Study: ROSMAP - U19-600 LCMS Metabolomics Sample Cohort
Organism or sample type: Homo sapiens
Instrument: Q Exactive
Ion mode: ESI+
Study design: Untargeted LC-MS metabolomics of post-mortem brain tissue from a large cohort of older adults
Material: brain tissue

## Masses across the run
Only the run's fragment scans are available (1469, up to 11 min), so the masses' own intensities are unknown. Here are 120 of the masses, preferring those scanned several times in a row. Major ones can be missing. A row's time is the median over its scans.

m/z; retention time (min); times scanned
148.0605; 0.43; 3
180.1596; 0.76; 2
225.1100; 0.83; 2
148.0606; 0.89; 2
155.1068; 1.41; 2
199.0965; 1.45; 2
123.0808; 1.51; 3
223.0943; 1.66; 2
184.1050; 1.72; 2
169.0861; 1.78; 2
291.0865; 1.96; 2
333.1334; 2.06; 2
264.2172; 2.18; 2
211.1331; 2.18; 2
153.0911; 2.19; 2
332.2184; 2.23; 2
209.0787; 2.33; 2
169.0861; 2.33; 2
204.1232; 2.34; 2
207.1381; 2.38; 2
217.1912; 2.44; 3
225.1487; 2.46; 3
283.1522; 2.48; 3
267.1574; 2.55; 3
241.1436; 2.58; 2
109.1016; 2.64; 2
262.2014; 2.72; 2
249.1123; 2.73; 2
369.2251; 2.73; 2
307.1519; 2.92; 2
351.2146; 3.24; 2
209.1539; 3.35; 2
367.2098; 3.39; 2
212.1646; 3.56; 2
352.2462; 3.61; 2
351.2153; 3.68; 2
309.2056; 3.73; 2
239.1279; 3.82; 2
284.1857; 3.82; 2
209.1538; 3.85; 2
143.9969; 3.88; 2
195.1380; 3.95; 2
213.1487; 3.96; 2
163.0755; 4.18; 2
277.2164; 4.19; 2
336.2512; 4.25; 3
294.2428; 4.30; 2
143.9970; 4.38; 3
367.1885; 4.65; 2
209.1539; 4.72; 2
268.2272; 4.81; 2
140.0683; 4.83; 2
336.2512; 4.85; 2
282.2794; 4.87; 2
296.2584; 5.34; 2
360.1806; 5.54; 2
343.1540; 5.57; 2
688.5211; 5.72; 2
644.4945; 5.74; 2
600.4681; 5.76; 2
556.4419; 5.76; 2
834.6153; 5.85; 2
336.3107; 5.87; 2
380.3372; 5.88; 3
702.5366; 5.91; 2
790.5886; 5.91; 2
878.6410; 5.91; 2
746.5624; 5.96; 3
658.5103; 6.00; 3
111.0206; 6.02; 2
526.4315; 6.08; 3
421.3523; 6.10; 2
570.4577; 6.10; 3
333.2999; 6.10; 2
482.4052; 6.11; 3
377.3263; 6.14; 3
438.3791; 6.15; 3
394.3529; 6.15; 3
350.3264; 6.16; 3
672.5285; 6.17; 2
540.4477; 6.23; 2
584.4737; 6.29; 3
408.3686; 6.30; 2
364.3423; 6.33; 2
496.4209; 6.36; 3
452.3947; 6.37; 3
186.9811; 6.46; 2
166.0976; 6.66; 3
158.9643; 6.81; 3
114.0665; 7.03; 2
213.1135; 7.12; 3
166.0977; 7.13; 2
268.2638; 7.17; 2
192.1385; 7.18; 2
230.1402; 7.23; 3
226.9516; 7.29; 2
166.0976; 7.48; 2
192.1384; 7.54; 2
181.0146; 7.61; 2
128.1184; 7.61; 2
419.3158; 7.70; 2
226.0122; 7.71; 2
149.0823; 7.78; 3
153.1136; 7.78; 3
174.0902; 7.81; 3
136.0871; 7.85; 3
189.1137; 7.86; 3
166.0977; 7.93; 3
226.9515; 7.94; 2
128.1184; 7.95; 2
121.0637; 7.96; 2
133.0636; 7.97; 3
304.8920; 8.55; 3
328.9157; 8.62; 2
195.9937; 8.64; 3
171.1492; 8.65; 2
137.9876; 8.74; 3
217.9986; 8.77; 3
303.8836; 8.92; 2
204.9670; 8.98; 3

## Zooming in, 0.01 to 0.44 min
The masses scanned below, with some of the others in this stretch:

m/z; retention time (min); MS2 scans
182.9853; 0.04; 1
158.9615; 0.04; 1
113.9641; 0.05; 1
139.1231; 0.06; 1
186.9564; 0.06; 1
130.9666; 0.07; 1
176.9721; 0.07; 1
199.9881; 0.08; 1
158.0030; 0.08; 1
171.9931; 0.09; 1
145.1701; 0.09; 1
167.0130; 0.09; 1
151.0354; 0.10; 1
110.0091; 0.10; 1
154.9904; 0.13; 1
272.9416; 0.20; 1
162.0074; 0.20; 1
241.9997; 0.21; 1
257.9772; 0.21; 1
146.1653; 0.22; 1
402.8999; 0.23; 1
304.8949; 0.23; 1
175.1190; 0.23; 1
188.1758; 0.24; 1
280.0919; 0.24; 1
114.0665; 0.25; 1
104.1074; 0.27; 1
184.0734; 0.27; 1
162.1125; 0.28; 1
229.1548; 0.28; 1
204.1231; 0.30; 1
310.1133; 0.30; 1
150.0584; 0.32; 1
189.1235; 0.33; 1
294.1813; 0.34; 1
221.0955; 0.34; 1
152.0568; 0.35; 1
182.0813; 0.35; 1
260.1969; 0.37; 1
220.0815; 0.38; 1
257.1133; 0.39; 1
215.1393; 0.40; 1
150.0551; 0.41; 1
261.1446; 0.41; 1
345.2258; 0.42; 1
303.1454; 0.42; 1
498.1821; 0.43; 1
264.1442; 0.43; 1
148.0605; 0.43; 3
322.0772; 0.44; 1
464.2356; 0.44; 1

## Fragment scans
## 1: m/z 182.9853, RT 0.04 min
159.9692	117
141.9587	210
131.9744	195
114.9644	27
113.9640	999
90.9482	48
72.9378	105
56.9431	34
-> Likely inorganic or metal-containing ion. Estimated probability 0.80.

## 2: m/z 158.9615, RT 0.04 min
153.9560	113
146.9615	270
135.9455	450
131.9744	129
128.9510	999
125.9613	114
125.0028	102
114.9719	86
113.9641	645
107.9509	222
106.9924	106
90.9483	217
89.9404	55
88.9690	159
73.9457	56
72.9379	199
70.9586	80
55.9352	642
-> Likely salt cluster ion. Estimated probability 0.80.

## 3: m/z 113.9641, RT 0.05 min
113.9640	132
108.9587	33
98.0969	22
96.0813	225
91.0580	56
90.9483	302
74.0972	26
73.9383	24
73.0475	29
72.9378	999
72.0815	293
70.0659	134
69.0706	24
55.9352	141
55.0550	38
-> Reads as iron adduct ion (FeC2H4NO+). A better scan would help confirm this. Estimated probability 0.95.

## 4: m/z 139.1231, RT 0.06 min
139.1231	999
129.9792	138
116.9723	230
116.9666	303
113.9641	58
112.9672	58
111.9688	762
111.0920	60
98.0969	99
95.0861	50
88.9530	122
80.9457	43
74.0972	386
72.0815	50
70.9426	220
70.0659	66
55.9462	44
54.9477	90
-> Tentative composition C8H15N2+. This ion alone may not settle the call. Much of the strong signal is not assigned to this ion.

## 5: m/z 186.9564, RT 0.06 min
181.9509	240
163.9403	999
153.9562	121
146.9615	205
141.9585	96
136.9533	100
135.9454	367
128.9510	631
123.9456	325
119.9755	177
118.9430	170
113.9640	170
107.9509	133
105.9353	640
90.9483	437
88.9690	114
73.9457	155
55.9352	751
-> Likely inorganic or metal-containing ion. Estimated probability 0.80.

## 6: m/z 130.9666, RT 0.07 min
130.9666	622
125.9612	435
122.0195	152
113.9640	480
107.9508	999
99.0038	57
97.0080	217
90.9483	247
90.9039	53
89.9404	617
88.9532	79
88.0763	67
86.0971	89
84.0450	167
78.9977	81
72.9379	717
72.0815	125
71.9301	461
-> Reads as iron adduct ion (FeC2H5NO2+). Estimated probability 0.97.

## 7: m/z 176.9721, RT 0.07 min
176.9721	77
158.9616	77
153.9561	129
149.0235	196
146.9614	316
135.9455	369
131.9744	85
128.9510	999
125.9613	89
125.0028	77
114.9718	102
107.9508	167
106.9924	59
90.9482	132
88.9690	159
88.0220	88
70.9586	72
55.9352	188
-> Likely inorganic or metal-containing ion. Estimated probability 0.80.

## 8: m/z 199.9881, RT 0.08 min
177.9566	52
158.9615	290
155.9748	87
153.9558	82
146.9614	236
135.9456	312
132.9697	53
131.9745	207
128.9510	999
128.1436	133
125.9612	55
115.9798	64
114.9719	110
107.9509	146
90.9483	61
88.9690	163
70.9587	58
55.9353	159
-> Likely inorganic or metal-containing ion. Estimated probability 0.80.

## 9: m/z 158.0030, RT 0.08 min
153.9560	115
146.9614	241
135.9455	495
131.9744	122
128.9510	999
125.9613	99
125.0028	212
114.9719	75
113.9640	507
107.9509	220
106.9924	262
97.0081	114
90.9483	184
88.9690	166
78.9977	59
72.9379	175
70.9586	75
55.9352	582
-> Likely inorganic or metal-containing ion. Estimated probability 0.80.

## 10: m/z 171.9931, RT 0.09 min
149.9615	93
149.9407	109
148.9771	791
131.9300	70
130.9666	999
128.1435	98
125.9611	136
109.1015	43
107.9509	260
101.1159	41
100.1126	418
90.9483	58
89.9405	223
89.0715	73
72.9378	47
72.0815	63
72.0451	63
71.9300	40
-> Likely inorganic or metal-containing ion. Estimated probability 0.80.

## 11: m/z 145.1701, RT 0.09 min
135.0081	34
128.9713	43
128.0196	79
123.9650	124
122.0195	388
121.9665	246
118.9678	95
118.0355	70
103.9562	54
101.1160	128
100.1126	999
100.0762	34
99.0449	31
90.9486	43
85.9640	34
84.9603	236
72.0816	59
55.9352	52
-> Likely formula C8H20N2 ([M+H]+, ion C8H21N2+). Much of the strong signal is not assigned to this ion.

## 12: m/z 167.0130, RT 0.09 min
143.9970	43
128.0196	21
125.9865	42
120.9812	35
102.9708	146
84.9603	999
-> Likely inorganic or metal-containing ion. Estimated probability 0.80.

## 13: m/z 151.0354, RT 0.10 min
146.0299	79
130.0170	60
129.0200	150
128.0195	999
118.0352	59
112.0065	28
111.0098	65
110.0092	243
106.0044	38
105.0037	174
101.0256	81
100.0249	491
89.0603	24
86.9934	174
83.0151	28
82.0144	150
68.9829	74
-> Reads as magnesium adduct ion (MgC5H7N2O2+). Estimated probability 0.79.

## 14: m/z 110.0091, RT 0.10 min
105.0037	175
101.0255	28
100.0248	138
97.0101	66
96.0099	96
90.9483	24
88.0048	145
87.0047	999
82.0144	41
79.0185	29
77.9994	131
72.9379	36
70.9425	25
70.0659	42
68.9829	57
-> Reads as magnesium adduct ion (MgC3H4NO2+). Estimated probability 0.94.

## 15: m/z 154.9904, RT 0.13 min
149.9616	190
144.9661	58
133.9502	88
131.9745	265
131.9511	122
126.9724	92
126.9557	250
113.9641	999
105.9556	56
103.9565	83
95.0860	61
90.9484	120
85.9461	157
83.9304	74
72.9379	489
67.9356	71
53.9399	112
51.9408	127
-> Likely inorganic or metal-containing ion. Estimated probability 0.80.

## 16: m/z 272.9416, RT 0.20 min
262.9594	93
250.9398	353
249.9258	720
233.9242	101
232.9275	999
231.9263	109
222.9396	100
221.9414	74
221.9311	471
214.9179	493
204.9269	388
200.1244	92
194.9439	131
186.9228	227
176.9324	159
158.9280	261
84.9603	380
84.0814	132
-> Likely inorganic or metal-containing ion. Estimated probability 0.80.

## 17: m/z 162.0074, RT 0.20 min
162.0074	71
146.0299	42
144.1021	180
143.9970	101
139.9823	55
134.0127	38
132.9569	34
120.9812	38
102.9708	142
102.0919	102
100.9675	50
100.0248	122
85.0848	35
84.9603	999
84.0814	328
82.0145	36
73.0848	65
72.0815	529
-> Likely inorganic or metal-containing ion. A better scan would help confirm this. Estimated probability 0.78.

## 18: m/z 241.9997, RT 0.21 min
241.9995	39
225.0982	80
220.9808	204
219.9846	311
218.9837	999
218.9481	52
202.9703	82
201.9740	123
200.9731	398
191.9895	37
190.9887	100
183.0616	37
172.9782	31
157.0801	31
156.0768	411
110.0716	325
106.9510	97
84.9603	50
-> No annotation.

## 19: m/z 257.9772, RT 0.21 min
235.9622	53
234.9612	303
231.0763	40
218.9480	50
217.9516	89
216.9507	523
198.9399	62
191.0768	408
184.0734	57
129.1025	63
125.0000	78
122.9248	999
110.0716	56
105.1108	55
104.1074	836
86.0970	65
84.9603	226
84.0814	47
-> Likely inorganic or metal-containing ion. A better scan would help confirm this. Estimated probability 0.78.

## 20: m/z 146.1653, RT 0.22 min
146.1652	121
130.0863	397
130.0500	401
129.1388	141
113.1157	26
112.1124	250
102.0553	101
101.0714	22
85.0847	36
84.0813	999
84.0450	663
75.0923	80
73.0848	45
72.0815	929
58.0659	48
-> The ion is C7H20N3+. Much of the strong signal is not assigned to this ion.

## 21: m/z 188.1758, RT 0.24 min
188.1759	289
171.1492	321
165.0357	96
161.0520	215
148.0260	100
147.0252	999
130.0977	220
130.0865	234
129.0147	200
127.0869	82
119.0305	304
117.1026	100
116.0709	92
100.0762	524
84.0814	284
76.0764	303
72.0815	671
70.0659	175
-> Likely formula C9H21N3O ([M+H]+, ion C9H22N3O+). A better scan would help confirm this. Estimated probability 0.90.
Ranked candidates for C9H21N3O [M+H]+:
  N1-Acetylspermidine, CC(=O)NCCCNCCCCN, p=0.17
  something else, p=0.83
Peaks:
  70.0659 C4H8N+
  72.0815 C4H10N+
  76.0764 C3H10NO+
  84.0814 C5H10N+
  100.0762 C5H10NO+ loss of C4H12N2
  117.1026 C5H13N2O+ loss of C4H9N
  130.0977 C5H12N3O+ loss of C4H10
  171.1492 C9H19N2O+ loss of NH3
  188.1759 C9H22N3O+ (precursor)

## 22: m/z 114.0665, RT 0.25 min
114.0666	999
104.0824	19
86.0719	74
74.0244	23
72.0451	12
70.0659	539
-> The ion is C4H8N3O+.

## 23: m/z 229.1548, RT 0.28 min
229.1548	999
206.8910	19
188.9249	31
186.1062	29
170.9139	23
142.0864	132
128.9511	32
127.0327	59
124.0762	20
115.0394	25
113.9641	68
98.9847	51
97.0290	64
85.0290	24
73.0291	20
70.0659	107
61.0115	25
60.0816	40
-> Likely formula C11H20N2O3 ([M+H]+, ion C11H21N2O3+). A better scan would help confirm this. Estimated probability 0.70.
Peaks:
  60.0816 C3H10N+
  70.0659 C4H8N+
  73.0291 C3H5O2+
  85.0290 C4H5O2+
  97.0290 C5H5O2+
  115.0394 C5H7O3+
  124.0762 C7H10NO+
  142.0864 C7H12NO2+ loss of C4H9NO
  229.1548 C11H21N2O3+ (precursor)

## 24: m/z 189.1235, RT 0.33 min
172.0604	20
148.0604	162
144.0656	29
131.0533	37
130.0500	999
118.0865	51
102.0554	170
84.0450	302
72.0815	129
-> Likely formula C8H16N2O3 ([M+H]+, ion C8H17N2O3+). Estimated probability 0.70.
Ranked candidates for C8H16N2O3 [M+H]+:
  propan-2-yl (2S)-2,5-diamino-5-oxopentanoate, CC(C)OC(=O)C(N)CCC(N)=O, p=0.16
  something else, p=0.84
Peaks:
  72.0815 C4H10N+
  84.0450 C4H6NO+
  102.0554 C4H8NO2+ loss of C4H9NO
  118.0865 C5H12NO2+ loss of C3H5NO
  130.0500 C5H8NO3+ loss of C3H9N

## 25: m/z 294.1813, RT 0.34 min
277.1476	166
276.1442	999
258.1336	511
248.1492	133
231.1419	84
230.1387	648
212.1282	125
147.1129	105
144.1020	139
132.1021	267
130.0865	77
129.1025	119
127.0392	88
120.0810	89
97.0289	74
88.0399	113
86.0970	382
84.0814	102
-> Likely formula C15H23N3O3 ([M+H]+, ion C15H24N3O3+).

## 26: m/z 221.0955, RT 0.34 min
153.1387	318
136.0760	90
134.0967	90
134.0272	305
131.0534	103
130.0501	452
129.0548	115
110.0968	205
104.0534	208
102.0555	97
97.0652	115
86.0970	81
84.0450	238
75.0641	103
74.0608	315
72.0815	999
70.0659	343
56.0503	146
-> Tentative composition C8H17N2O3S+. Estimated probability 0.55.
Ranked candidates for C8H16N2O3S [M+H]+:
  Val-Cys, CC(C)C(N)C(=O)NC(CS)C(=O)O, p=0.14
  Alanyl-methionine, CSCCC(NC(=O)C(C)N)C(=O)O, p=0.03
  something else, p=0.83
Peaks:
  56.0503 C3H6N+
  70.0659 C4H8N+
  72.0815 C4H10N+
  74.0608 C3H8NO+
  84.0450 C4H6NO+
  86.0970 C5H12N+
  97.0652 C6H9O+
  102.0555 C4H8NO2+
  104.0534 C4H10NS+
  110.0968 C7H12N+
  129.0548 C6H9O3+ loss of C2H8N2S
  130.0501 C5H8NO3+ loss of C3H9NS
  134.0272 C4H8NO2S+ loss of C4H9NO
  136.0760 C8H10NO+

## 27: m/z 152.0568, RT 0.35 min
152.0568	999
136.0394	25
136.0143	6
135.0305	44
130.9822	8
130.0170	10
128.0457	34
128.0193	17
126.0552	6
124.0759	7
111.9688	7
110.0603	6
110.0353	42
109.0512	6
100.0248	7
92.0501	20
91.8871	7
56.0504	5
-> The ion is C5H6N5O+.

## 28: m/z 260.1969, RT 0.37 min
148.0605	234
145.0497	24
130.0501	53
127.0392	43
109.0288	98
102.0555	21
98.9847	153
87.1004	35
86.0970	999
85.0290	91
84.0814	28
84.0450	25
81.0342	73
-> Likely formula C12H25N3O3 ([M+H]+, ion C12H26N3O3+). Estimated probability 0.80.
Peaks:
  81.0342 C5H5O+
  85.0290 C4H5O2+
  86.0970 C5H12N+
  109.0288 C6H5O2+
  127.0392 C6H7O3+
  130.0501 C5H8NO3+

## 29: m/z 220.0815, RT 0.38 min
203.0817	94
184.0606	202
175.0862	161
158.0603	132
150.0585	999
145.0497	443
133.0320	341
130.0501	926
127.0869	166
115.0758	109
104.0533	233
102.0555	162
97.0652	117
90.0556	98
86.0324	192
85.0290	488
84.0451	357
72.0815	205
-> Likely formula C8H13NO6 ([M+H]+, ion C8H14NO6+). Estimated probability 0.95. Likely class: Carboxylic acids and derivatives.
Ranked candidates for C8H13NO6 [M+H]+:
  N-lactoylglutamic acid, CC(O)C(=O)NC(CCC(=O)O)C(=O)O, p=0.41
  something else, p=0.59
Peaks:
  72.0815 C4H10N+
  84.0451 C4H6NO+
  85.0290 C4H5O2+
  90.0556 C3H8NO2+
  97.0652 C6H9O+
  102.0555 C4H8NO2+
  115.0758 C6H11O2+
  130.0501 C5H8NO3+ loss of C3H6O3
  145.0497 C6H9O4+ loss of C2H5NO2
  184.0606 C8H10NO4+ loss of 2 H2O

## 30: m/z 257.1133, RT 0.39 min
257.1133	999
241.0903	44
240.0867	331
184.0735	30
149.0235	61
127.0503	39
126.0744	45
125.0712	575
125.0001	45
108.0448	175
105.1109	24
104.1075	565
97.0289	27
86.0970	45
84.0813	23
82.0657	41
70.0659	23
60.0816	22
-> Tentatively 1-(beta-Ribofuranosyl)-1,4-dihydronicotinamide, NC(=O)C1=CN(C2OC(CO)C(O)C2O)C=CC1 (C11H16N2O5, [M+H]+). Estimated probability 0.53.
Ranked candidates for C11H16N2O5 [M+H]+:
  1-(beta-Ribofuranosyl)-1,4-dihydronicotinamide, NC(=O)C1=CN(C2OC(CO)C(O)C2O)C=CC1, p=0.53
  O=C(NC1OC(CO)C(O)C1O)C1=CN=CCC1, p=0.04
  something else, p=0.43
Peaks:
  70.0659 C4H8N+
  82.0657 C5H8N+
  86.0970 C5H12N+
  97.0289 C5H5O2+
  104.1075 C5H14NO+
  108.0448 C6H6NO+
  125.0712 C6H9N2O+
  127.0503 C5H7N2O2+
  149.0235 C8H5O3+
  240.0867 C11H14NO5+ loss of NH3
  257.1133 C11H17N2O5+ (precursor)

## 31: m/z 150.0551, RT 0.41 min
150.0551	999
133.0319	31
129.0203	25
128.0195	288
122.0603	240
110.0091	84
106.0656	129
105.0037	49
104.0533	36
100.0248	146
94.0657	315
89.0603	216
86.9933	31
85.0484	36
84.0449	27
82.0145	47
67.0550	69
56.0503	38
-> The ion is C8H8NO2+.

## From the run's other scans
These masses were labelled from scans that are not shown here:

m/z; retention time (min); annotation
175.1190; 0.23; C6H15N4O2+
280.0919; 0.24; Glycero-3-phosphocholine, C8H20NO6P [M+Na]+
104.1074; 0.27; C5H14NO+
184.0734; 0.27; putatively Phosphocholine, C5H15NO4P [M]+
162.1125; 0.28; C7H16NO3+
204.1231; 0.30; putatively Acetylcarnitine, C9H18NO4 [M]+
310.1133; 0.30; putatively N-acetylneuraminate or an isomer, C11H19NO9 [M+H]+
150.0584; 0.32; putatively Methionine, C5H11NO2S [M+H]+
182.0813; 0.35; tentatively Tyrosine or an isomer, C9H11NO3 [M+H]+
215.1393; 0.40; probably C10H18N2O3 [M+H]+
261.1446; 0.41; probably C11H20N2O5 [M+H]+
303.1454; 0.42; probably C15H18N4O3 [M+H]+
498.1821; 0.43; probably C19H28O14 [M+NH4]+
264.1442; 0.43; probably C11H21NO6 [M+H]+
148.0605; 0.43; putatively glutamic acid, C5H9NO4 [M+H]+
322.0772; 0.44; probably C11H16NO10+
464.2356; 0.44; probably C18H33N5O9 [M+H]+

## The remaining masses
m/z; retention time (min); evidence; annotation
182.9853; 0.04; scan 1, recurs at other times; probably an inorganic or metal-containing ion (perhaps background, or a peak's tail)
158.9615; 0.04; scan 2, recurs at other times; probably a salt cluster ion (perhaps background, or a peak's tail)
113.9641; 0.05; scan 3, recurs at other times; probably an iron adduct ion (perhaps background, or a peak's tail)
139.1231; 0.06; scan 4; tentatively C8H15N2+ (the spectrum may be mixed)
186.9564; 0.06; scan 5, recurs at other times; probably an inorganic or metal-containing ion (perhaps background, or a peak's tail)
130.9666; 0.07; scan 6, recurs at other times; probably an iron adduct ion (perhaps background, or a peak's tail)
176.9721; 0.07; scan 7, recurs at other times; probably an inorganic or metal-containing ion (perhaps background, or a peak's tail)
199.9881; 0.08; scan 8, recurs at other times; probably an inorganic or metal-containing ion (perhaps background, or a peak's tail)
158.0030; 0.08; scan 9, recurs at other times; probably an inorganic or metal-containing ion (perhaps background, or a peak's tail)
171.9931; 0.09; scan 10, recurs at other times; probably an inorganic or metal-containing ion (perhaps background, or a peak's tail)
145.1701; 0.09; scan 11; probably C8H20N2 [M+H]+ (the spectrum may be mixed)
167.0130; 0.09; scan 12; probably an inorganic or metal-containing ion
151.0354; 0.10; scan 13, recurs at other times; probably a magnesium adduct ion (perhaps background, or a peak's tail)
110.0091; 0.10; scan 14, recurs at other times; probably a magnesium adduct ion (perhaps background, or a peak's tail)
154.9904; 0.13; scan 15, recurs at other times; probably an inorganic or metal-containing ion (perhaps background, or a peak's tail)
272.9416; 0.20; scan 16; probably an inorganic or metal-containing ion
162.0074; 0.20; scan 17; probably an inorganic or metal-containing ion
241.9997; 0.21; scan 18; unknown
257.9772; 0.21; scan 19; probably an inorganic or metal-containing ion
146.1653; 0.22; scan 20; probably C7H20N3+ (the spectrum may be mixed)
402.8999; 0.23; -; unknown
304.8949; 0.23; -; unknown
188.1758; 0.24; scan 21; probably C9H21N3O [M+H]+
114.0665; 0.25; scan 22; probably C4H8N3O+
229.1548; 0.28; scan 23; probably C11H20N2O3 [M+H]+
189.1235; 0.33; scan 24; probably C8H16N2O3 [M+H]+
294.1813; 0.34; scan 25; probably C15H23N3O3 [M+H]+
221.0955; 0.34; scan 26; tentatively C8H17N2O3S+
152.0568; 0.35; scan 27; probably C5H6N5O+
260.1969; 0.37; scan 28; probably C12H25N3O3 [M+H]+
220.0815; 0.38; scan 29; probably C8H13NO6 [M+H]+
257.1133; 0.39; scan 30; tentatively 1-(beta-Ribofuranosyl)-1,4-dihydronicotinamide, C11H16N2O5 [M+H]+
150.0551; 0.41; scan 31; probably C8H8NO2+
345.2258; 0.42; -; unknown